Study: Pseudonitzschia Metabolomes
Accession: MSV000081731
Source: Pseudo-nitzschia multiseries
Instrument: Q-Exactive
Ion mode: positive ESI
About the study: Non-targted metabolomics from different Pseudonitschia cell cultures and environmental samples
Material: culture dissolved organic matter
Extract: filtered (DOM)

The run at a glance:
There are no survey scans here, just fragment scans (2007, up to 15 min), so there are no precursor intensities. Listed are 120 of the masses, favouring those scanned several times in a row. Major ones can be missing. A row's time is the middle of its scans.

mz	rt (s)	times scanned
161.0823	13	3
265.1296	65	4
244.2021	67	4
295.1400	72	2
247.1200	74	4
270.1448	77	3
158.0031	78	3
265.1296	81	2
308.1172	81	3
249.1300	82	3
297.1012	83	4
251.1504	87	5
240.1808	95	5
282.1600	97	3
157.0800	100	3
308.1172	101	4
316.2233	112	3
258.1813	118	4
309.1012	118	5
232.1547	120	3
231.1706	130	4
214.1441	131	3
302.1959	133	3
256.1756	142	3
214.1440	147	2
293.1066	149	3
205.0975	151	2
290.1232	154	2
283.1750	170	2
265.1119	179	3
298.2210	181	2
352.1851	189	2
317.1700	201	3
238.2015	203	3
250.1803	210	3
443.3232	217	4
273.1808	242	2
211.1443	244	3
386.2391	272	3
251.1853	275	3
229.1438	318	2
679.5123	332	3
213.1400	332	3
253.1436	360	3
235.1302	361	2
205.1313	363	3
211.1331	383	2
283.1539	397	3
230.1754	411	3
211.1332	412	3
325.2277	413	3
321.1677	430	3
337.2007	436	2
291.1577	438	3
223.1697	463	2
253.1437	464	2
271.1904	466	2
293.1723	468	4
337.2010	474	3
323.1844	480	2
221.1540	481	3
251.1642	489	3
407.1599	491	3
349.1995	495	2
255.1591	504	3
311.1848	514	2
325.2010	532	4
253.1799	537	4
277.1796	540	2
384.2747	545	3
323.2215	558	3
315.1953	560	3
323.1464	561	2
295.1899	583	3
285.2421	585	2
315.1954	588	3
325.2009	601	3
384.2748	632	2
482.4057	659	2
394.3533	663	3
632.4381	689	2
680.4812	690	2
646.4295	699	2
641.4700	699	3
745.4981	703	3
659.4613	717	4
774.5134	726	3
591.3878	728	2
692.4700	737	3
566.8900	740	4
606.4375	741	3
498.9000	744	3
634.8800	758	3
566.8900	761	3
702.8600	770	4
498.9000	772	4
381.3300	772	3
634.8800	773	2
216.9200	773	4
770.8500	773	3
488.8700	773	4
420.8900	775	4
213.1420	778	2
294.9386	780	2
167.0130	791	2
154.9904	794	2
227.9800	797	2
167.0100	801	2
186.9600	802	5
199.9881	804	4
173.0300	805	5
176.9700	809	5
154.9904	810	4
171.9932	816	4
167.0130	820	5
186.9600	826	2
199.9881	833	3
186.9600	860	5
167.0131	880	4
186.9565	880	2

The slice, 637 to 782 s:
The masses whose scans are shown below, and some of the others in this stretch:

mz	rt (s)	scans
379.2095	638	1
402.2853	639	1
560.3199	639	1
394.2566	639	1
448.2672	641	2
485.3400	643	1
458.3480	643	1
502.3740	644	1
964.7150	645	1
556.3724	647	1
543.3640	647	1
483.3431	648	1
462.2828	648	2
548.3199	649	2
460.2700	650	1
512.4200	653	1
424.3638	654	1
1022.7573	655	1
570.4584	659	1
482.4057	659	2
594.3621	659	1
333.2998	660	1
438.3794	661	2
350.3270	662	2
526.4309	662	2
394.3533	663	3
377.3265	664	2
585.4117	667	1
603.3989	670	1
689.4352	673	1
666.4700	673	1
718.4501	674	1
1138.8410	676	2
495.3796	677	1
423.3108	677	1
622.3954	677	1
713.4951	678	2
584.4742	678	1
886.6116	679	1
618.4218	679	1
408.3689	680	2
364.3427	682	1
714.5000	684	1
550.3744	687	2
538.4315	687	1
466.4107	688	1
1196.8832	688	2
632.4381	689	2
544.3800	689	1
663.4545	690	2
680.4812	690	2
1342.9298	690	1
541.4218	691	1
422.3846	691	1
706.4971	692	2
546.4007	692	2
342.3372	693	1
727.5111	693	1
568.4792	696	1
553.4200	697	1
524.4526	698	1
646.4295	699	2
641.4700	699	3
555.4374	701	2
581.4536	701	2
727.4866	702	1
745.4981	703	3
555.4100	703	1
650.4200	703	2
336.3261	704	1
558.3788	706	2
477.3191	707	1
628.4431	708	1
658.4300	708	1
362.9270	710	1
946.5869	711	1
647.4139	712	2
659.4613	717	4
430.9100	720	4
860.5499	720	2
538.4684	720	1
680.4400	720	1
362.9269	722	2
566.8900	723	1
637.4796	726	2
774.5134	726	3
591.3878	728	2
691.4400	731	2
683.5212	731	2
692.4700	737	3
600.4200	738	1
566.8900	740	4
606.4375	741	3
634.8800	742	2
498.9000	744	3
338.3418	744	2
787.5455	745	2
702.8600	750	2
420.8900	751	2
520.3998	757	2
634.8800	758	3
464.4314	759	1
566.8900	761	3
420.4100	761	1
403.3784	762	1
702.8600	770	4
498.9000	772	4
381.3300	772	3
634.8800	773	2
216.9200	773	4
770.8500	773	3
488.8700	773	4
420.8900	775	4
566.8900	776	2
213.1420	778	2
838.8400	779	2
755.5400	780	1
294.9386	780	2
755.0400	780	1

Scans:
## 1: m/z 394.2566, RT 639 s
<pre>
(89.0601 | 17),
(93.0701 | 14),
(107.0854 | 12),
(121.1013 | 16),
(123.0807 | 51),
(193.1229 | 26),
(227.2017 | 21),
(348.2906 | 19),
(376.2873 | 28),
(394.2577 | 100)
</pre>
Ion C20H37NNaO5+, likely [M+Na]+ of C20H37NO5; structure open. Likely class: Carboxylic acids and derivatives. This ion alone may not settle the call.
Peak formulas, by exact mass:
  394.2577 = precursor
  227.2017 = C14H27O2+
  193.1229 = C12H17O2+
  123.0807 = C8H11O+
  121.1013 = C9H13+
  107.0854 = C8H11+
  93.0701 = C7H9+

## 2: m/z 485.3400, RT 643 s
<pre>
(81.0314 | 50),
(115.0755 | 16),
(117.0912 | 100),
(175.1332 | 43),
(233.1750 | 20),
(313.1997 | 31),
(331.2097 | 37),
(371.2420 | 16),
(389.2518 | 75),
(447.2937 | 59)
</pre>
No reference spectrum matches. No formula scored well. Fragments with one fitting formula: 117.0912 C6H13O2+, 115.0755 C6H11O2+.

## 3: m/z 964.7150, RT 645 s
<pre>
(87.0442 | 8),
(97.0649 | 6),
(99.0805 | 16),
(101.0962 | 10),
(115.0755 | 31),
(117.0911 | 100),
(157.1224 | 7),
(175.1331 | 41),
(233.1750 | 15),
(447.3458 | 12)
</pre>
Tentatively CC(O)COC(C)COC(C)COC(C)COC(C)COC(C)COC(C)COC(C)COC(C)COC(C)COC(C)COC(C)COC(C)COC(C)COC(C)COC(C)CO (C48H98O17, [M+NH4]+). Likely class: Organooxygen compounds.
Chance of each structure for C48H98O17 [M+NH4]+:
  CC(O)COC(C)COC(C)COC(C)COC(C)COC(C)COC(C)COC(C)COC(C)COC(C)COC(C)COC(C)COC(C)COC(C)COC(C)COC(C)CO 0.70
  OCCCOCCCOCCCOCCCOCCCOCCCOCCCOCCCOCCCOCCCOCCCOCCCOCCCOCCCOCCCOCCCO 0.09
  other 0.21
Peak formulas, by exact mass:
  233.1750 = C12H25O4+
  175.1331 = C9H19O3+
  157.1224 = C9H17O2+
  117.0911 = C6H13O2+
  115.0755 = C6H11O2+
  101.0962 = C6H13O+
  99.0805 = C6H11O+
  97.0649 = C6H9O+
  87.0442 = C4H7O2+

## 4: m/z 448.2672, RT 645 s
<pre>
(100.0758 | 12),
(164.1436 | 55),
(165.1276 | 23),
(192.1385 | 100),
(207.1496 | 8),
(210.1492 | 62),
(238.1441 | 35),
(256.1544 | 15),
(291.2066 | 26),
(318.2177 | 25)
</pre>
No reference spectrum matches. No formula scored well. Fragments with one fitting formula: 165.1276 C11H17O+, 164.1436 C11H18N+, 100.0758 C5H10NO+.

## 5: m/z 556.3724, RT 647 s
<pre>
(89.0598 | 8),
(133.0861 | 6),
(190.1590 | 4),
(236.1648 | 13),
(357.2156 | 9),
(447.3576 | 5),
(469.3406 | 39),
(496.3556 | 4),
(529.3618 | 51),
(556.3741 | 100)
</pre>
Ion C30H51N3NaO5+, likely [M+Na]+ of C30H51N3O5; structure open.
Peak formulas, by exact mass:
  556.3741 = precursor
  529.3618 = C29H50N2NaO5+ (loss of HCN)
  496.3556 = C30H46N3O3+
  469.3406 = C27H46N2NaO3+ (loss of C3H5NO2)
  357.2156 = C19H30N2NaO3+
  236.1648 = C14H22NO2+
  190.1590 = C13H20N+

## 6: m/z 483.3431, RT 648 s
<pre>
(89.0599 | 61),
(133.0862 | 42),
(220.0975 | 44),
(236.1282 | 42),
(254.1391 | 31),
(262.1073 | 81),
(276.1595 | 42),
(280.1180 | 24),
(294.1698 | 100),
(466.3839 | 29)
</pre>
Ion formula probably C26H47N2O6+.
Peak formulas, by exact mass:
  294.1698 = C16H24NO4+
  262.1073 = C14H16NO4+
  254.1391 = C13H20NO4+
  236.1282 = C13H18NO3+
  220.0975 = C12H14NO3+

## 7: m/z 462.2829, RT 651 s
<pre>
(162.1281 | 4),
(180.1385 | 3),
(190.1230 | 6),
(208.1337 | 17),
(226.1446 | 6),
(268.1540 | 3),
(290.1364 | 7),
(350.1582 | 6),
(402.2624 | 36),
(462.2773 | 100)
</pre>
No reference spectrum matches. Ranked ion formulas (unconfirmed): C24H41NNaO6+ 0.08. Mass differences fit C2H4O2 to 402.2624. Fragments with one fitting formula: 162.1281 C11H16N+.

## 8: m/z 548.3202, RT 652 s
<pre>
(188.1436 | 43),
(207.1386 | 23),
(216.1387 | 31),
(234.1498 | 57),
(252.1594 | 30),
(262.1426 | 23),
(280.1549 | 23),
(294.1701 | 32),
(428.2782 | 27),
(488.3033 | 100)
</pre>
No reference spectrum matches. No formula scored well.

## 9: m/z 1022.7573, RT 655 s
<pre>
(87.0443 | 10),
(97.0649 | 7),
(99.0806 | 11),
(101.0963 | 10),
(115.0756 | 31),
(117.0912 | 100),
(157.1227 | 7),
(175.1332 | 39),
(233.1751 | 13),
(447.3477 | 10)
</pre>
Tentatively CC(O)COC(C)COC(C)COC(C)COC(C)COC(C)COC(C)COC(C)COC(C)COC(C)COC(C)COC(C)COC(C)COC(C)COC(C)COC(C)COC(C)CO (C51H104O18, [M+NH4]+).
Chance of each structure for C51H104O18 [M+NH4]+:
  CC(O)COC(C)COC(C)COC(C)COC(C)COC(C)COC(C)COC(C)COC(C)COC(C)COC(C)COC(C)COC(C)COC(C)COC(C)COC(C)COC(C)CO 0.61
  other 0.39
Peak formulas, by exact mass:
  447.3477 = C28H47O4+
  233.1751 = C12H25O4+
  175.1332 = C9H19O3+
  157.1227 = C9H17O2+
  117.0912 = C6H13O2+
  115.0756 = C6H11O2+
  101.0963 = C6H13O+
  99.0806 = C6H11O+
  97.0649 = C6H9O+
  87.0443 = C4H7O2+

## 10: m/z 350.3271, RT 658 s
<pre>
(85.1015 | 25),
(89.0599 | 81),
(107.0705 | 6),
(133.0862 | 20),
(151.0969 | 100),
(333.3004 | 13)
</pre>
[M+NH4]+ of C19H40O4; a weak lead is 2-[2-(2-tridecoxyethoxy)ethoxy]ethanol, CCCCCCCCCCCCCOCCOCCOCCO or something close to it. Likely class: Organooxygen compounds.
Peak formulas, by exact mass:
  333.3004 = C19H41O4+ (loss of NH3)
  151.0969 = C6H15O4+
  107.0705 = C4H11O3+
  85.1015 = C6H13+

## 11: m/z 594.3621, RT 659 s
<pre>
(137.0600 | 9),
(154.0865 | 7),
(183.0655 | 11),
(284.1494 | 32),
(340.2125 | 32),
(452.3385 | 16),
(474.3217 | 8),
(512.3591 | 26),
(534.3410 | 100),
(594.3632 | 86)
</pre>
Ion C30H53NNaO9+, likely [M+Na]+ of C30H53NO9; structure open.
Peak formulas, by exact mass:
  594.3632 = precursor
  534.3410 = C28H49NNaO7+ (loss of C2H4O2)
  512.3591 = C28H50NO7+ (loss of C2H3NaO2)
  474.3217 = C28H44NO5+
  452.3385 = C26H46NO5+
  340.2125 = C18H30NO5+
  284.1494 = C14H22NO5+
  183.0655 = C9H11O4+
  154.0865 = C8H12NO2+
  137.0600 = C8H9O2+

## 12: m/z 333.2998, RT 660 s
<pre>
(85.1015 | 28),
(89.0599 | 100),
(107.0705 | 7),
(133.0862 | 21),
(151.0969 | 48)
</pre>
Comes out with scan 10, and the two masses fit one molecule, C19H40O4, as [M+NH4]+ there and [M+H]+ here. [M+H]+ of C19H40O4; a weak lead is 2-[2-(2-tridecoxyethoxy)ethoxy]ethanol, CCCCCCCCCCCCCOCCOCCOCCO or something close to it. Likely class: Organooxygen compounds.
Peak formulas, by exact mass:
  151.0969 = C6H15O4+
  107.0705 = C4H11O3+
  85.1015 = C6H13+

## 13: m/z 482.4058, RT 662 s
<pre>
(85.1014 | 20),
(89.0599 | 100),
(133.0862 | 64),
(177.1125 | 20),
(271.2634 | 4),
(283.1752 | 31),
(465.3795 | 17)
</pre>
Ion C25H56NO7+, likely [M+NH4]+ of C25H52O7; structure open. Likely class: Organooxygen compounds.
Chance of each structure for C25H52O7 [M+NH4]+:
  CCCCCCCCCCCCCOCCOCCOCCOCCOCCOCCO 0.27
  CCCCCCCCCCCC(C)OCCOCCOCCOCCOCCOCCO (in silico) 0.08
  other 0.65
Peak formulas, by exact mass:
  465.3795 = C25H53O7+ (loss of NH3)
  283.1752 = C12H27O7+
  85.1014 = C6H13+

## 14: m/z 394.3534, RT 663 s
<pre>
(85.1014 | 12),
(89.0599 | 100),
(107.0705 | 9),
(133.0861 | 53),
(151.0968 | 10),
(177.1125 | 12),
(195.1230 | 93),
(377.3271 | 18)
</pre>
Ion C21H48NO5+, likely [M+NH4]+ of C21H44O5; structure open. Likely class: Organooxygen compounds.
Chance of each structure for C21H44O5 [M+NH4]+:
  2-[2-[2-(2-tridecoxyethoxy)ethoxy]ethoxy]ethanol, CCCCCCCCCCCCCOCCOCCOCCOCCO 0.13
  2-[2-[2-(2-tridecan-7-yloxyethoxy)ethoxy]ethoxy]ethanol, CCCCCCC(CCCCCC)OCCOCCOCCOCCO 0.06
  CCCCCCCCCCCC(C)OCCOCCOCCOCCO (in silico) 0.04
  other 0.77
Peak formulas, by exact mass:
  377.3271 = C21H45O5+ (loss of NH3)
  195.1230 = C8H19O5+
  151.0968 = C6H15O4+
  107.0705 = C4H11O3+
  85.1014 = C6H13+

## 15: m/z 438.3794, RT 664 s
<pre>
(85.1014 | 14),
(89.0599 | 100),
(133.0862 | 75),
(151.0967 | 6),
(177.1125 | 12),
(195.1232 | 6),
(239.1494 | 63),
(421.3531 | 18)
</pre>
Ion C23H52NO6+, likely [M+NH4]+ of C23H48O6; structure open. Likely class: Organooxygen compounds.
Peak formulas, by exact mass:
  421.3531 = C23H49O6+ (loss of NH3)
  239.1494 = C10H23O6+
  195.1232 = C8H19O5+
  151.0967 = C6H15O4+
  85.1014 = C6H13+

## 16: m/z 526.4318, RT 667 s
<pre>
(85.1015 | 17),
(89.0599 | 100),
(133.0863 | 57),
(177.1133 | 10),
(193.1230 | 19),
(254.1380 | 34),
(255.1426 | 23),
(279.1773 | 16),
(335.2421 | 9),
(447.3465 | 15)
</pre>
Ion formula probably C27H60NO8+.
Peak formulas, by exact mass:
  193.1230 = C12H17O2+
  85.1015 = C6H13+

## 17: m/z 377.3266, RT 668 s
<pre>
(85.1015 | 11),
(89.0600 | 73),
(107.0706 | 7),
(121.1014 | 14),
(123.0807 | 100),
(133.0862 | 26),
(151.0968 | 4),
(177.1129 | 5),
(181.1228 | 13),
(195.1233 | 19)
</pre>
Appears at about the same time as scan 14, and together they fit one molecule, C21H44O5, as [M+NH4]+ there and [M+H]+ here. The ion is then C21H45O5+.
Peak formulas, by exact mass:
  195.1233 = C8H19O5+
  181.1228 = C11H17O2+
  151.0968 = C6H15O4+
  123.0807 = C8H11O+
  121.1014 = C9H13+
  107.0706 = C4H11O3+
  85.1015 = C6H13+

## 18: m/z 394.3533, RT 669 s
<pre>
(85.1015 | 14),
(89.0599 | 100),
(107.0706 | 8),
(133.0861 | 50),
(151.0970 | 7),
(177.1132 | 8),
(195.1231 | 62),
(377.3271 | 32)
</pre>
Ion C21H48NO5+, likely [M+NH4]+ of C21H44O5; structure open. Likely class: Organooxygen compounds.
Chance of each structure for C21H44O5 [M+NH4]+:
  2-[2-[2-(2-tridecoxyethoxy)ethoxy]ethoxy]ethanol, CCCCCCCCCCCCCOCCOCCOCCOCCO 0.13
  2-[2-[2-(2-tridecan-7-yloxyethoxy)ethoxy]ethoxy]ethanol, CCCCCCC(CCCCCC)OCCOCCOCCOCCO 0.06
  CCCCCCCCCCCC(C)OCCOCCOCCOCCO (in silico) 0.04
  other 0.77
Peak formulas, by exact mass:
  377.3271 = C21H45O5+ (loss of NH3)
  195.1231 = C8H19O5+
  151.0970 = C6H15O4+
  107.0706 = C4H11O3+
  85.1015 = C6H13+

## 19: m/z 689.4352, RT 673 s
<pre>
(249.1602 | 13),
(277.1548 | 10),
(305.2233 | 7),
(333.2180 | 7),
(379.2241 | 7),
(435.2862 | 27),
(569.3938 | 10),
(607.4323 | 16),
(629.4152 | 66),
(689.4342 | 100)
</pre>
Ion formula probably C36H62N2NaO9+.
Peak formulas, by exact mass:
  689.4342 = precursor
  629.4152 = C34H58N2NaO7+ (loss of C2H4O2)
  333.2180 = C19H29N2O3+
  277.1548 = C15H21N2O3+
  249.1602 = C14H21N2O2+

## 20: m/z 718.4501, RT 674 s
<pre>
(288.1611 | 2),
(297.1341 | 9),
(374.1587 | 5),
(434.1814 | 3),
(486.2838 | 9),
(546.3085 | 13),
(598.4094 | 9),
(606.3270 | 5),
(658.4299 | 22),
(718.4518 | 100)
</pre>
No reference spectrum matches. No formula scored well. Mass differences fit C2H4O2 to 658.4299.

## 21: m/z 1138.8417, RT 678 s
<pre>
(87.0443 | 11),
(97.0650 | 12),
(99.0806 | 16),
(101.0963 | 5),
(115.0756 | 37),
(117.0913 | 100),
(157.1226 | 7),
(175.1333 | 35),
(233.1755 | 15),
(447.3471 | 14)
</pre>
Tentatively CC(O)COC(C)COC(C)COC(C)COC(C)COC(C)COC(C)COC(C)COC(C)COC(C)COC(C)COC(C)COC(C)COC(C)COC(C)COC(C)COC(C)COC(C)COC(C)CO (C57H116O20, [M+NH4]+).
Chance of each structure for C57H116O20 [M+NH4]+:
  CC(O)COC(C)COC(C)COC(C)COC(C)COC(C)COC(C)COC(C)COC(C)COC(C)COC(C)COC(C)COC(C)COC(C)COC(C)COC(C)COC(C)COC(C)COC(C)CO 0.62
  other 0.38
Peak formulas, by exact mass:
  447.3471 = C28H47O4+
  233.1755 = C12H25O4+
  175.1333 = C9H19O3+
  157.1226 = C9H17O2+
  117.0913 = C6H13O2+
  115.0756 = C6H11O2+
  101.0963 = C6H13O+
  99.0806 = C6H11O+
  97.0650 = C6H9O+
  87.0443 = C4H7O2+

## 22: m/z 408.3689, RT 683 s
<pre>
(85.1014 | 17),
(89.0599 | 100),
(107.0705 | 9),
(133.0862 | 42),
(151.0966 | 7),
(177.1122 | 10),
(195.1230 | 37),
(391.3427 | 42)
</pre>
[M+NH4]+ of C22H46O5; a weak lead is 2-[2-[2-(2-tetradecoxyethoxy)ethoxy]ethoxy]ethanol, CCCCCCCCCCCCCCOCCOCCOCCOCCO or something close to it. Likely class: Organooxygen compounds.
Peak formulas, by exact mass:
  391.3427 = C22H47O5+ (loss of NH3)
  195.1230 = C8H19O5+
  151.0966 = C6H15O4+
  107.0705 = C4H11O3+
  85.1014 = C6H13+

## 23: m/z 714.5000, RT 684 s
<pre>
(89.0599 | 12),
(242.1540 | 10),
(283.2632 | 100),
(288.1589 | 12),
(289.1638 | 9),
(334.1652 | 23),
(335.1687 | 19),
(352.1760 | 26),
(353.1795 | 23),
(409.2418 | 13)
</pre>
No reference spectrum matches. No formula scored well. Fragments with one fitting formula: 89.0599 C4H9O2+.

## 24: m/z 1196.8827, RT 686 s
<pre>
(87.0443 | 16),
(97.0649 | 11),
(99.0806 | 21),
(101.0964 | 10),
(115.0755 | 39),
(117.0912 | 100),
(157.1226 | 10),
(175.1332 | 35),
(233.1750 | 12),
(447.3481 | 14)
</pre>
Tentatively CC(O)COC(C)COC(C)COC(C)COC(C)COC(C)COC(C)COC(C)COC(C)COC(C)COC(C)COC(C)COC(C)COC(C)COC(C)COC(C)COC(C)COC(C)COC(C)COC(C)CO (C60H122O21, [M+NH4]+).
Chance of each structure for C60H122O21 [M+NH4]+:
  CC(O)COC(C)COC(C)COC(C)COC(C)COC(C)COC(C)COC(C)COC(C)COC(C)COC(C)COC(C)COC(C)COC(C)COC(C)COC(C)COC(C)COC(C)COC(C)COC(C)CO 0.66
  other 0.34
Peak formulas, by exact mass:
  447.3481 = C28H47O4+
  233.1750 = C12H25O4+
  175.1332 = C9H19O3+
  157.1226 = C9H17O2+
  117.0912 = C6H13O2+
  115.0755 = C6H11O2+
  101.0964 = C6H13O+
  99.0806 = C6H11O+
  97.0649 = C6H9O+
  87.0443 = C4H7O2+

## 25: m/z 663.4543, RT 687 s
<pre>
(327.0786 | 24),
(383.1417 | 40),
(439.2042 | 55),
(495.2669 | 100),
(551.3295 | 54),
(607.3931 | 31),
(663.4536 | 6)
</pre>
C42H63O4P, seen as [M+H]+. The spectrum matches Tris(2,4-di-tert-butylphenyl)phosphate, c1(OP(=O)(Oc2ccc(C(C)(C)C)cc2C(C)(C)C)Oc2ccc(C(C)(C)C)cc2C(C)(C)C)ccc(C(C)(C)C)cc1C(C)(C)C (MSI level 2). Belongs to Organic acids and derivatives > Organic phosphoric acids and derivatives.
Peak formulas, by exact mass:
  663.4536 = precursor
  607.3931 = C38H56O4P+ (loss of C4H8)
  551.3295 = C34H48O4P+
  495.2669 = C30H40O4P+
  439.2042 = C26H32O4P+
  383.1417 = C22H24O4P+

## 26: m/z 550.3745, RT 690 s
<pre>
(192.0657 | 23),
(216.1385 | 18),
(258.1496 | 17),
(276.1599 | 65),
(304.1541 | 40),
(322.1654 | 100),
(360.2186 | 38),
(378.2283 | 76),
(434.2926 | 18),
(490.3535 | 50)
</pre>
Ion formula probably C31H52NO7+. Likely class: Carboxylic acids and derivatives.
Peak formulas, by exact mass:
  490.3535 = C29H48NO5+ (loss of C2H4O2)
  378.2283 = C21H32NO5+
  360.2186 = C21H30NO4+
  322.1654 = C17H24NO5+
  304.1541 = C17H22NO4+
  276.1599 = C16H22NO3+
  258.1496 = C16H20NO2+
  216.1385 = C14H18NO+
  192.0657 = C10H10NO3+

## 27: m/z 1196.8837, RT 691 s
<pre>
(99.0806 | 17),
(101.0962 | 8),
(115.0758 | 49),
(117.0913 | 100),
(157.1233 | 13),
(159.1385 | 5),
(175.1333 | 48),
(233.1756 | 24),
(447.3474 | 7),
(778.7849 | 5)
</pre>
Tentatively CC(O)COC(C)COC(C)COC(C)COC(C)COC(C)COC(C)COC(C)COC(C)COC(C)COC(C)COC(C)COC(C)COC(C)COC(C)COC(C)COC(C)COC(C)COC(C)COC(C)CO (C60H122O21, [M+NH4]+).
Chance of each structure for C60H122O21 [M+NH4]+:
  CC(O)COC(C)COC(C)COC(C)COC(C)COC(C)COC(C)COC(C)COC(C)COC(C)COC(C)COC(C)COC(C)COC(C)COC(C)COC(C)COC(C)COC(C)COC(C)COC(C)CO 0.65
  other 0.35
Peak formulas, by exact mass:
  447.3474 = C28H47O4+
  233.1756 = C12H25O4+
  175.1333 = C9H19O3+
  159.1385 = C9H19O2+
  157.1233 = C9H17O2+
  117.0913 = C6H13O2+
  115.0758 = C6H11O2+
  101.0962 = C6H13O+
  99.0806 = C6H11O+

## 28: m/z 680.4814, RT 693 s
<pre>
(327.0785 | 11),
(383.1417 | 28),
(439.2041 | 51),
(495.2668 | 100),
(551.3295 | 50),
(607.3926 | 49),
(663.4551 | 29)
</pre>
Appears at about the same time as scan 25, and together they fit one molecule, C42H63O4P, as [M+H]+ there and [M+NH4]+ here. [M+NH4]+ of C42H63O4P, probably Tris(2,4-di-tert-butylphenyl)phosphate, CC(C)(C)c1ccc(OP(=O)(Oc2ccc(C(C)(C)C)cc2C(C)(C)C)Oc2ccc(C(C)(C)C)cc2C(C)(C)C)c(C(C)(C)C)c1. Likely class: Organic phosphoric acids and derivatives.
Chance of each structure for C42H63O4P [M+NH4]+:
  Tris(2,4-di-tert-butylphenyl)phosphate, CC(C)(C)c1ccc(OP(=O)(Oc2ccc(C(C)(C)C)cc2C(C)(C)C)Oc2ccc(C(C)(C)C)cc2C(C)(C)C)c(C(C)(C)C)c1 0.84
  other 0.16
Peak formulas, by exact mass:
  663.4551 = C42H64O4P+ (loss of NH3)
  607.3926 = C38H56O4P+ (loss of C4H11N)
  551.3295 = C34H48O4P+
  495.2668 = C30H40O4P+
  439.2041 = C26H32O4P+
  383.1417 = C22H24O4P+
  327.0785 = C18H16O4P+

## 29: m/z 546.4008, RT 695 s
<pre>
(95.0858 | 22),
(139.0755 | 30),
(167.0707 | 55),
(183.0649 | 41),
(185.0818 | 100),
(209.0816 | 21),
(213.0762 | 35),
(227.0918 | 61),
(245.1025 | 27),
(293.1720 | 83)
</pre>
Ion C29H56NO8+, likely [M+NH4]+ of C29H52O8; structure open.
Peak formulas, by exact mass:
  245.1025 = C11H17O6+
  227.0918 = C11H15O5+
  213.0762 = C10H13O5+
  209.0816 = C11H13O4+
  185.0818 = C9H13O4+
  183.0649 = C9H11O4+
  167.0707 = C9H11O3+
  139.0755 = C8H11O2+
  95.0858 = C7H11+

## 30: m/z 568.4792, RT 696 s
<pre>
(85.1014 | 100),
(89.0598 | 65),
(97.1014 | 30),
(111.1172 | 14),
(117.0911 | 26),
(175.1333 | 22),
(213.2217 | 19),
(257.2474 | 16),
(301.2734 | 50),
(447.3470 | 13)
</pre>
[M+NH4]+ of C30H62O8; a weak lead is CCCCCCCCCCCCOCC(C)OCC(C)OCC(C)OCC(C)OCCOCCOCCO or something close to it. Likely class: Organooxygen compounds.
Peak formulas, by exact mass:
  301.2734 = C18H37O3+
  257.2474 = C16H33O2+
  213.2217 = C14H29O+
  175.1333 = C9H19O3+
  117.0911 = C6H13O2+
  111.1172 = C8H15+
  97.1014 = C7H13+
  85.1014 = C6H13+

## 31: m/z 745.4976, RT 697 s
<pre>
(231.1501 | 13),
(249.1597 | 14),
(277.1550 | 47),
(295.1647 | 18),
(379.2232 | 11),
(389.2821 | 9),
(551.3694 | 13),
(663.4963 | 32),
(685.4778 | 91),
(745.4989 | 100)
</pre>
Ion formula probably C40H70N2NaO9+.
Peak formulas, by exact mass:
  745.4989 = precursor
  685.4778 = C38H66N2NaO7+ (loss of C2H4O2)
  663.4963 = C38H67N2O7+ (loss of C2H3NaO2)
  389.2821 = C26H38NaO+
  379.2232 = C20H31N2O5+
  295.1647 = C15H23N2O4+
  277.1550 = C15H21N2O3+
  249.1597 = C14H21N2O2+
  231.1501 = C14H19N2O+

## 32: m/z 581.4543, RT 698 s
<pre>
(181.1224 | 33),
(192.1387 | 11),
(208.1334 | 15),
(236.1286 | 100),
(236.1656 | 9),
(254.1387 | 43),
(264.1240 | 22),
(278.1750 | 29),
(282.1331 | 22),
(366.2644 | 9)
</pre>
Ion formula probably C33H61N2O6+.
Peak formulas, by exact mass:
  366.2644 = C21H36NO4+
  282.1331 = C14H20NO5+
  278.1750 = C16H24NO3+
  264.1240 = C14H18NO4+
  254.1387 = C13H20NO4+
  236.1656 = C14H22NO2+
  236.1286 = C13H18NO3+
  208.1334 = C12H18NO2+
  192.1387 = C12H18NO+
  181.1224 = C11H17O2+

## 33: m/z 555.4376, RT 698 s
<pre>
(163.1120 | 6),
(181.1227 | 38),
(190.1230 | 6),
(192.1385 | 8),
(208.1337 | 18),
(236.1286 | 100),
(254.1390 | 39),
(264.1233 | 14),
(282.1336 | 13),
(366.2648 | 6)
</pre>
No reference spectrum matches. Ranked ion formulas (unconfirmed): C31H59N2O6+ 0.81. If right, neutral C31H55NO6, [M+NH4]+. If C31H59N2O6+: assigned ions: 366.2648 C21H36NO4+, 282.1336 C14H20NO5+, 264.1233 C14H18NO4+, 254.1390 C13H20NO4+, 236.1286 C13H18NO3+, 208.1337 C12H18NO2+, 192.1385 C12H18NO+, 190.1230 C12H16NO+, 181.1227 C11H17O2+, 163.1120 C11H15O+.

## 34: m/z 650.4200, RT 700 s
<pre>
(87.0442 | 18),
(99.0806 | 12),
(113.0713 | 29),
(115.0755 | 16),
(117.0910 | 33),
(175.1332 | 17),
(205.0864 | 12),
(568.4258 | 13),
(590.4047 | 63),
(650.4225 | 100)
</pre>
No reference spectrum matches. No formula scored well. Fragments with one fitting formula: 117.0910 C6H13O2+, 115.0755 C6H11O2+, 113.0713 C5H9N2O+, 99.0806 C6H11O+, 87.0442 C4H7O2+.

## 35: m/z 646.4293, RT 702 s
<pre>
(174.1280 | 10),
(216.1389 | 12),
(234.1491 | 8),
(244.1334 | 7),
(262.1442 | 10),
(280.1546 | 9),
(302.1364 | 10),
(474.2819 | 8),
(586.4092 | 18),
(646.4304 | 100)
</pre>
Ion C35H61NNaO8+, likely [M+Na]+ of C35H61NO8; structure open.
Peak formulas, by exact mass:
  646.4304 = precursor
  586.4092 = C33H57NNaO6+ (loss of C2H4O2)
  474.2819 = C25H41NNaO6+
  302.1364 = C15H21NNaO4+
  280.1546 = C15H22NO4+
  262.1442 = C15H20NO3+
  244.1334 = C15H18NO2+
  234.1491 = C14H20NO2+
  216.1389 = C14H18NO+
  174.1280 = C12H16N+

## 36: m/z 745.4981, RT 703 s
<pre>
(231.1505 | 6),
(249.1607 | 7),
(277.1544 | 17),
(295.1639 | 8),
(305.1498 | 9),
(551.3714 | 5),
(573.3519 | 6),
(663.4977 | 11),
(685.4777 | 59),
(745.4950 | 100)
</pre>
Ion formula probably C40H70N2NaO9+.
Peak formulas, by exact mass:
  745.4950 = precursor
  685.4777 = C38H66N2NaO7+ (loss of C2H4O2)
  573.3519 = C30H50N2NaO7+
  305.1498 = C16H21N2O4+
  295.1639 = C13H24N2NaO4+
  277.1544 = C15H21N2O3+
  249.1607 = C14H21N2O2+
  231.1505 = C14H19N2O+

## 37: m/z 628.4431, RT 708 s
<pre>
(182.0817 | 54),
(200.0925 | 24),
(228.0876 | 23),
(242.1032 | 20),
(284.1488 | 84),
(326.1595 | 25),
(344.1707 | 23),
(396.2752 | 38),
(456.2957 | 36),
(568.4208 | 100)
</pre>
Ion C34H62NO9+, likely [M+H]+ of C34H61NO9; structure open. This ion alone may not settle the call.
Peak formulas, by exact mass:
  568.4208 = C32H58NO7+ (loss of C2H4O2)
  456.2957 = C24H42NO7+
  396.2752 = C22H38NO5+
  344.1707 = C16H26NO7+
  326.1595 = C16H24NO6+
  284.1488 = C14H22NO5+
  242.1032 = C11H16NO5+
  228.0876 = C10H14NO5+
  200.0925 = C9H14NO4+
  182.0817 = C9H12NO3+

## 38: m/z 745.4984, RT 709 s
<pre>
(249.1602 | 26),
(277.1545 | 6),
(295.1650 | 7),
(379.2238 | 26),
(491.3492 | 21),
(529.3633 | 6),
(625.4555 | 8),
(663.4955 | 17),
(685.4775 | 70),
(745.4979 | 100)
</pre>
Ion C40H70N2NaO9+, likely [M+Na]+ of C40H70N2O9; structure open.
Peak formulas, by exact mass:
  745.4979 = precursor
  685.4775 = C38H66N2NaO7+ (loss of C2H4O2)
  663.4955 = C38H67N2O7+ (loss of C2H3NaO2)
  625.4555 = C36H62N2NaO5+
  295.1650 = C15H23N2O4+
  277.1545 = C15H21N2O3+
  249.1602 = C14H21N2O2+

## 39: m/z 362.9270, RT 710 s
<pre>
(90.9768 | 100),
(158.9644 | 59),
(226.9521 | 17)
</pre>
Likely salt cluster ion.

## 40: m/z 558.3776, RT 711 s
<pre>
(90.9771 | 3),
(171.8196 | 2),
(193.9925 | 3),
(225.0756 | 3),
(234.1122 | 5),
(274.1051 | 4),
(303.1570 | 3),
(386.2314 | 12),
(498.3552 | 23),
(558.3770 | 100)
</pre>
Ion formula probably C31H53NNaO6+.
Peak formulas, by exact mass:
  558.3770 = precursor
  498.3552 = C29H49NNaO4+ (loss of C2H4O2)
  386.2314 = C21H33NNaO4+
  303.1570 = C16H24NaO4+
  274.1051 = C13H17NNaO4+
  234.1122 = C13H16NO3+
  225.0756 = C11H13O5+

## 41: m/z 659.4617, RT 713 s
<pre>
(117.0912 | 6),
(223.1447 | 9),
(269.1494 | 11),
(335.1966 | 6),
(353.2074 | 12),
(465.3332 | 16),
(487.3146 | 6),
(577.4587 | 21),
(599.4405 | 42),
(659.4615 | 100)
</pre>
Ion C36H64N2NaO7+, likely [M+Na]+ of C36H64N2O7; structure open.
Peak formulas, by exact mass:
  659.4615 = precursor
  599.4405 = C34H60N2NaO5+ (loss of C2H4O2)
  577.4587 = C34H61N2O5+ (loss of C2H3NaO2)
  487.3146 = C26H44N2NaO5+
  353.2074 = C18H29N2O5+
  335.1966 = C18H27N2O4+
  269.1494 = C13H21N2O4+
  223.1447 = C12H19N2O2+
  117.0912 = C6H13O2+

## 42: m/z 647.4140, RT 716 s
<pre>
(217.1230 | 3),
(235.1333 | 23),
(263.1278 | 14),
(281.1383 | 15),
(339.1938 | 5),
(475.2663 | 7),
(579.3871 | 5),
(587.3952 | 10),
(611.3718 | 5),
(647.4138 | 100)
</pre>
Ion formula probably C35H60NaO9+.
Peak formulas, by exact mass:
  647.4138 = precursor
  587.3952 = C35H55O7+
  579.3871 = C31H56NaO8+ (loss of C4H4O)
  475.2663 = C25H40NaO7+
  339.1938 = C20H28NaO3+
  281.1383 = C15H21O5+
  263.1278 = C15H19O4+
  235.1333 = C14H19O3+
  217.1230 = C14H17O2+

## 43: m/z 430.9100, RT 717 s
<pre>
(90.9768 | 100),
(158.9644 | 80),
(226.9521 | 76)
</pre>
Likely salt cluster ion.

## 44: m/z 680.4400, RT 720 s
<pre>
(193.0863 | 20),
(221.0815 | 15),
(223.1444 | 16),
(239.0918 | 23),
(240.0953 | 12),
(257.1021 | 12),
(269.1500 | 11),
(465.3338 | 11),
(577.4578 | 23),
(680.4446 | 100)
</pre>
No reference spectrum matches. No formula scored well.

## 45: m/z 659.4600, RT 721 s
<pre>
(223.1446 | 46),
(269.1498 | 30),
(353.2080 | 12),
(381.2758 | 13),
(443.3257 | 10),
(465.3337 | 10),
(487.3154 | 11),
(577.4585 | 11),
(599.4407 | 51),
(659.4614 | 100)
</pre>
Ion C36H64N2NaO7+, likely [M+Na]+ of C36H64N2O7; structure open.
Peak formulas, by exact mass:
  659.4614 = precursor
  599.4407 = C34H60N2NaO5+ (loss of C2H4O2)
  577.4585 = C34H61N2O5+ (loss of C2H3NaO2)
  487.3154 = C26H44N2NaO5+
  443.3257 = C25H44N2NaO3+
  269.1498 = C13H21N2O4+
  223.1446 = C12H19N2O2+

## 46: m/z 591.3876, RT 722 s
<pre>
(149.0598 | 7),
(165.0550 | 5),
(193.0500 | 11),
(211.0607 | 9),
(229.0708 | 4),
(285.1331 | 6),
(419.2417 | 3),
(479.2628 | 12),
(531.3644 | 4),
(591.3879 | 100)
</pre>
Ion formula probably C32H56NaO8+.
Peak formulas, by exact mass:
  591.3879 = precursor
  479.2628 = C24H40NaO8+
  419.2417 = C22H36NaO6+
  285.1331 = C14H21O6+
  229.0708 = C10H13O6+
  211.0607 = C10H11O5+
  193.0500 = C10H9O4+
  165.0550 = C9H9O3+
  149.0598 = C9H9O2+

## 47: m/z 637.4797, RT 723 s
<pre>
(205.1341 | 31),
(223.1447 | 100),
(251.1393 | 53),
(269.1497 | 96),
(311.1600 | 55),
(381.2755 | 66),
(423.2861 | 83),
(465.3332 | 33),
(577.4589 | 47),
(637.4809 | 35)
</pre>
Ion C36H65N2O7+, likely [M+H]+ of C36H64N2O7; structure open. This ion alone may not settle the call.
Peak formulas, by exact mass:
  637.4809 = precursor
  577.4589 = C34H61N2O5+ (loss of C2H4O2)
  465.3332 = C26H45N2O5+
  423.2861 = C23H39N2O5+
  381.2755 = C21H37N2O4+
  311.1600 = C15H23N2O5+
  269.1497 = C13H21N2O4+
  251.1393 = C13H19N2O3+
  223.1447 = C12H19N2O2+
  205.1341 = C12H17N2O+

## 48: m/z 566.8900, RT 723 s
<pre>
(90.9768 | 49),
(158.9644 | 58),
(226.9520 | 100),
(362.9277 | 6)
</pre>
Likely salt cluster ion.

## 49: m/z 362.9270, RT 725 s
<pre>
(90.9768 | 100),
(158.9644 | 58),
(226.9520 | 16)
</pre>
Likely salt cluster ion.

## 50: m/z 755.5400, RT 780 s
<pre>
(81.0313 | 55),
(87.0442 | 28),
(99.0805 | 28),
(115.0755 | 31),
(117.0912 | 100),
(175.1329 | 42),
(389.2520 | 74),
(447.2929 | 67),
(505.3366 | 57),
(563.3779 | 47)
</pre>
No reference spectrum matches. No formula scored well. Fragments with one fitting formula: 117.0912 C6H13O2+, 115.0755 C6H11O2+, 99.0805 C6H11O+, 87.0442 C4H7O2+.

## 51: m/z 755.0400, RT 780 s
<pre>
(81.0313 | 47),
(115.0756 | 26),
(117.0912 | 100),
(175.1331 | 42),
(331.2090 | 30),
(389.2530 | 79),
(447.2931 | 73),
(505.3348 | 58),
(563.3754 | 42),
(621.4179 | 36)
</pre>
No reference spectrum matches. No formula scored well. Fragments with one fitting formula: 117.0912 C6H13O2+, 115.0756 C6H11O2+.

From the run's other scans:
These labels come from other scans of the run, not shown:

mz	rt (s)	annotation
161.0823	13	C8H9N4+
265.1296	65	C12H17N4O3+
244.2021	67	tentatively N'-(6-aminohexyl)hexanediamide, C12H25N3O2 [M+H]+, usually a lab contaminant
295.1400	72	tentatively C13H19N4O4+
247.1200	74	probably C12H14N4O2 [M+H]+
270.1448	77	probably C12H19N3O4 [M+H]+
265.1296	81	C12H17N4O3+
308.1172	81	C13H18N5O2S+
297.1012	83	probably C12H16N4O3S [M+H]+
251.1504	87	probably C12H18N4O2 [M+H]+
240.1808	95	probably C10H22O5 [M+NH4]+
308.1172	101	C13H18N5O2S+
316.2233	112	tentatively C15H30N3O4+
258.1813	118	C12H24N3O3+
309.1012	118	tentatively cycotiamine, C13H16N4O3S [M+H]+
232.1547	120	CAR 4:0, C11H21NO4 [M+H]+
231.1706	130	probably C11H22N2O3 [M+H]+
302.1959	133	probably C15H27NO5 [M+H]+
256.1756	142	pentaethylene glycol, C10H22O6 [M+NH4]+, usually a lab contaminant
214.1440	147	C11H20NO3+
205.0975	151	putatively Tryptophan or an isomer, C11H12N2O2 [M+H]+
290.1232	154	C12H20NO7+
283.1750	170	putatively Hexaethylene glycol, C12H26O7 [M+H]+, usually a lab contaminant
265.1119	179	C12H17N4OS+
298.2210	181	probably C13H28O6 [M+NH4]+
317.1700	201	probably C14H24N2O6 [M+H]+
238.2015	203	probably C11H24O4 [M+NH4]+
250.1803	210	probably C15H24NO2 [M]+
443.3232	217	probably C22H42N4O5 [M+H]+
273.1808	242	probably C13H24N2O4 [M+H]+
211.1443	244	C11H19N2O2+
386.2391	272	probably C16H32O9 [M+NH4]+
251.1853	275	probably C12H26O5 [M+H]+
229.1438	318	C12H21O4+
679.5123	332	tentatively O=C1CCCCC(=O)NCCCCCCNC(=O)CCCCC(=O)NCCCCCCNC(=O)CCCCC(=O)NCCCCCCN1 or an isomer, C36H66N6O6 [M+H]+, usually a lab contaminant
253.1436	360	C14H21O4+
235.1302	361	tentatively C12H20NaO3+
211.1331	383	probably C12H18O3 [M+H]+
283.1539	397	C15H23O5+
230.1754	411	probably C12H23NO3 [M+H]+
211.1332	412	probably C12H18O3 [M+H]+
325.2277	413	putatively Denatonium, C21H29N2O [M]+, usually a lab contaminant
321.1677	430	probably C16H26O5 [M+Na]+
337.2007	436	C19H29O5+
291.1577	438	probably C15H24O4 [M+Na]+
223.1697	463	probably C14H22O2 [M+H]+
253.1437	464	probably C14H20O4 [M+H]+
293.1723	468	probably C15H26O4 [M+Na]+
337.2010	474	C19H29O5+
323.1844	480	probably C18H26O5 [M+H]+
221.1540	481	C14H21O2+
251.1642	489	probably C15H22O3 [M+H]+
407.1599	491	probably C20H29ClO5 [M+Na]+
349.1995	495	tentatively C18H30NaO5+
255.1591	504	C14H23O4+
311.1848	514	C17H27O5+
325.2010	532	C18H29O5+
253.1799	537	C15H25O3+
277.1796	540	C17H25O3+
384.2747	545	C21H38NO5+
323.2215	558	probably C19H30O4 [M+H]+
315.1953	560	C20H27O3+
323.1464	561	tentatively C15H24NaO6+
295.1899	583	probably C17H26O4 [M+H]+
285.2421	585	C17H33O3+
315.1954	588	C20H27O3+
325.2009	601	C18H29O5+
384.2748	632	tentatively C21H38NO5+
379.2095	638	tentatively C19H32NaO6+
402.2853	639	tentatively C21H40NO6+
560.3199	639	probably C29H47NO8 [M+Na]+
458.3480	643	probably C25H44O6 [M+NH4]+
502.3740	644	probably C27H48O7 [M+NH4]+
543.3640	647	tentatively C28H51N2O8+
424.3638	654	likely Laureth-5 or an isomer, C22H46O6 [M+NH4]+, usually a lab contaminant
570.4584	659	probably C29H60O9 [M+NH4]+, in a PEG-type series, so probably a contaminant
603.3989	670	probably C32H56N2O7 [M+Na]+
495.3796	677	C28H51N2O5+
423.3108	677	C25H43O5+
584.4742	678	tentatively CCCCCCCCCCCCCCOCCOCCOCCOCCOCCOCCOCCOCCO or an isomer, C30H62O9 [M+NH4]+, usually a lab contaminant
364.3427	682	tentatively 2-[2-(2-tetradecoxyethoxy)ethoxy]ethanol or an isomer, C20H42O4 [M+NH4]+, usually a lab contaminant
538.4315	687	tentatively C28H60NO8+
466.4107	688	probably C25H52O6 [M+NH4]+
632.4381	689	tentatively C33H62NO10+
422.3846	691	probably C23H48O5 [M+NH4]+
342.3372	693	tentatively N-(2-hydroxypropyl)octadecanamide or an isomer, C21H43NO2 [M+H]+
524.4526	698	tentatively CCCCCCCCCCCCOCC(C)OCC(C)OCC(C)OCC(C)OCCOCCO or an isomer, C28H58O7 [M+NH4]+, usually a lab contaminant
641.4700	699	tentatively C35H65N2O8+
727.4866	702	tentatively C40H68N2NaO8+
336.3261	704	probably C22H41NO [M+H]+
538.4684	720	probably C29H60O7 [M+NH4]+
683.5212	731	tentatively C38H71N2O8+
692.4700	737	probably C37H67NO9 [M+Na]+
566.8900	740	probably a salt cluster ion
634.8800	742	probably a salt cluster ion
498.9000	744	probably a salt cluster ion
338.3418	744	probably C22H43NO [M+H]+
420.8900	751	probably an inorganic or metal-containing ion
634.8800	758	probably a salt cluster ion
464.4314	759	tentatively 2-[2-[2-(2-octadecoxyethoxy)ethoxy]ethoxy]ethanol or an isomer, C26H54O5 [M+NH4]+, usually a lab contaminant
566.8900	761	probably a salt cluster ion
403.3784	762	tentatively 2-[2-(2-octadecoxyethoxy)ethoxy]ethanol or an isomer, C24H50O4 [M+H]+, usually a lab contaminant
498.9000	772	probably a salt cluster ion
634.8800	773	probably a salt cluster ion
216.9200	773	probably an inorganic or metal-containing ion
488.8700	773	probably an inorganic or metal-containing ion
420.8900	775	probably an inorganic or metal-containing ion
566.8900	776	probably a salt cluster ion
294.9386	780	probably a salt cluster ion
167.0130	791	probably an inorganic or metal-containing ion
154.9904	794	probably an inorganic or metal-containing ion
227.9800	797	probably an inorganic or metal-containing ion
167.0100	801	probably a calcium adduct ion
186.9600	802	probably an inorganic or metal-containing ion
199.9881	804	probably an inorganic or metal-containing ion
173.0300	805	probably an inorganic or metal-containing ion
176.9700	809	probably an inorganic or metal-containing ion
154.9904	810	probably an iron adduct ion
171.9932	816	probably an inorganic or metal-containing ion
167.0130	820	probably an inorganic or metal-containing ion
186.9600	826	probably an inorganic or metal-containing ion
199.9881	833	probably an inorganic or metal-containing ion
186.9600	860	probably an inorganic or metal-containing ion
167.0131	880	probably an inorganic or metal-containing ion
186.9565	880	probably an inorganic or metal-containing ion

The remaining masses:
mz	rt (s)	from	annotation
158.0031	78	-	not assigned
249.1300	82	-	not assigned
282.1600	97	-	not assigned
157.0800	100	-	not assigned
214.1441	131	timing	probably [M+H-NH3]+ of the molecule that gives 231.1706 (C11H22N2O3)
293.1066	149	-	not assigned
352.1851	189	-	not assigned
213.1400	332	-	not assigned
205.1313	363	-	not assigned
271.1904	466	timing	probably [M+H]+ of the molecule that gives 293.1723 (C15H26O4)
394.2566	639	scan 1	probably C20H37NO5 [M+Na]+
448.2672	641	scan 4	not assigned
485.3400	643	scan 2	not assigned
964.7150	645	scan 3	tentatively CC(O)COC(C)COC(C)COC(C)COC(C)COC(C)COC(C)COC(C)COC(C)COC(C)COC(C)COC(C)COC(C)COC(C)COC(C)COC(C)CO, C48H98O17 [M+NH4]+, usually a lab contaminant
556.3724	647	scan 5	probably C30H51N3O5 [M+Na]+
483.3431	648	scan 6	tentatively C26H47N2O6+
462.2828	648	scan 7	not assigned
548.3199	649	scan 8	not assigned
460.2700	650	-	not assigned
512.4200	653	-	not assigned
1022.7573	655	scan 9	tentatively CC(O)COC(C)COC(C)COC(C)COC(C)COC(C)COC(C)COC(C)COC(C)COC(C)COC(C)COC(C)COC(C)COC(C)COC(C)COC(C)COC(C)CO, C51H104O18 [M+NH4]+, usually a lab contaminant
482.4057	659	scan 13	probably C25H52O7 [M+NH4]+, in a PEG-type series, so probably a contaminant
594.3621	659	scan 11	probably C30H53NO9 [M+Na]+
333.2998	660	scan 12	tentatively 2-[2-(2-tridecoxyethoxy)ethoxy]ethanol or an isomer, C19H40O4 [M+H]+, usually a lab contaminant
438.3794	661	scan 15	probably C23H48O6 [M+NH4]+, in a PEG-type series, so probably a contaminant
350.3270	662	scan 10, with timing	probably [M+NH4]+ of the molecule that gives 333.2998 (tentatively 2-[2-(2-tridecoxyethoxy)ethoxy]ethanol or an isomer), usually a lab contaminant
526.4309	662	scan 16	tentatively C27H60NO8+, in a PEG-type series, so probably a contaminant
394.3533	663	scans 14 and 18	probably C21H44O5 [M+NH4]+, in a PEG-type series, so probably a contaminant
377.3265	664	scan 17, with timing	probably [M+H]+ of the molecule that gives 394.3533 (C21H44O5), in a PEG-type series, so probably a contaminant
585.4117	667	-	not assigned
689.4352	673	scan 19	tentatively C36H62N2NaO9+
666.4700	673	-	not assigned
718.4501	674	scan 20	not assigned
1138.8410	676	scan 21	tentatively CC(O)COC(C)COC(C)COC(C)COC(C)COC(C)COC(C)COC(C)COC(C)COC(C)COC(C)COC(C)COC(C)COC(C)COC(C)COC(C)COC(C)COC(C)COC(C)CO, C57H116O20 [M+NH4]+, usually a lab contaminant
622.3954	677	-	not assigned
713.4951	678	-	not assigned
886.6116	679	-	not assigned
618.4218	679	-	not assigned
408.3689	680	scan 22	tentatively 2-[2-[2-(2-tetradecoxyethoxy)ethoxy]ethoxy]ethanol or an isomer, C22H46O5 [M+NH4]+, usually a lab contaminant
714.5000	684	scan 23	not assigned
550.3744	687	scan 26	tentatively C31H52NO7+
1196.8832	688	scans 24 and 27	tentatively CC(O)COC(C)COC(C)COC(C)COC(C)COC(C)COC(C)COC(C)COC(C)COC(C)COC(C)COC(C)COC(C)COC(C)COC(C)COC(C)COC(C)COC(C)COC(C)COC(C)CO, C60H122O21 [M+NH4]+, usually a lab contaminant
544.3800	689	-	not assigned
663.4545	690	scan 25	putatively Tris(2,4-di-tert-butylphenyl)phosphate, C42H63O4P [M+H]+, usually a lab contaminant
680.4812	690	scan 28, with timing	probably [M+NH4]+ of the molecule that gives 663.4545 (putatively Tris(2,4-di-tert-butylphenyl)phosphate), usually a lab contaminant
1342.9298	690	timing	probably [2M+NH4]+ of the molecule that gives 663.4545 (putatively Tris(2,4-di-tert-butylphenyl)phosphate), usually a lab contaminant
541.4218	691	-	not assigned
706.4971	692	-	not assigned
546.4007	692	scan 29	probably C29H52O8 [M+NH4]+
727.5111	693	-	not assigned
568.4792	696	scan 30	tentatively CCCCCCCCCCCCOCC(C)OCC(C)OCC(C)OCC(C)OCCOCCOCCO or an isomer, C30H62O8 [M+NH4]+, usually a lab contaminant
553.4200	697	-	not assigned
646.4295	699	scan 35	probably C35H61NO8 [M+Na]+
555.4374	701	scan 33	not assigned
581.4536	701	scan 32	tentatively C33H61N2O6+
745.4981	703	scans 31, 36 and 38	probably C40H70N2O9 [M+Na]+
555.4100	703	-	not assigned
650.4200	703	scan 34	not assigned
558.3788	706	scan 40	tentatively C31H53NNaO6+
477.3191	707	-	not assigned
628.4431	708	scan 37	probably C34H61NO9 [M+H]+
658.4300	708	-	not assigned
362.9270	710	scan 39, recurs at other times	probably a salt cluster ion (perhaps background, or a peak's tail)
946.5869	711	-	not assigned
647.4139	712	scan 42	tentatively C35H60NaO9+
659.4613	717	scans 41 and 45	probably C36H64N2O7 [M+Na]+
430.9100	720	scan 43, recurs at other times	probably a salt cluster ion (perhaps background, or a peak's tail)
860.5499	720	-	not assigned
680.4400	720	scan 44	not assigned
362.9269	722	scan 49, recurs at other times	probably a salt cluster ion (perhaps background, or a peak's tail)
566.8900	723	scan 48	probably a salt cluster ion
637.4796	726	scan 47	probably C36H64N2O7 [M+H]+
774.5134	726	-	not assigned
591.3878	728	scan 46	tentatively C32H56NaO8+
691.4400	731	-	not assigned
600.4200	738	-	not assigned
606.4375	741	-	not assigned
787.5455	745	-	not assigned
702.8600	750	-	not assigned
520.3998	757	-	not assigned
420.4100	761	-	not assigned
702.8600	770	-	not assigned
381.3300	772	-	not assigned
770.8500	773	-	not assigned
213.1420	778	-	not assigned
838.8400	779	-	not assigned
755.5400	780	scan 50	not assigned
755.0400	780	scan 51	not assigned

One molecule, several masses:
- At 130 s, 2 masses probably come from one molecule, C11H22N2O3: 231.1706 [M+H]+ and 214.1441 [M+H-NH3]+.
- At 468 s, 2 masses probably come from one molecule, C15H26O4: 293.1723 [M+Na]+ and 271.1904 [M+H]+.
- At 660 s, 2 masses probably come from one molecule, tentatively 2-[2-(2-tridecoxyethoxy)ethoxy]ethanol or an isomer (C19H40O4), usually a lab contaminant: 333.2998 [M+H]+ and 350.3270 [M+NH4]+.
- At 663 s, 2 masses probably come from one molecule, C21H44O5, in a PEG-type series, so probably a contaminant: 394.3533 [M+NH4]+ and 377.3265 [M+H]+.
- At 690 s, 3 masses probably come from one molecule, putatively Tris(2,4-di-tert-butylphenyl)phosphate (C42H63O4P), usually a lab contaminant: 663.4545 [M+H]+, 680.4812 [M+NH4]+ and 1342.9298 [2M+NH4]+.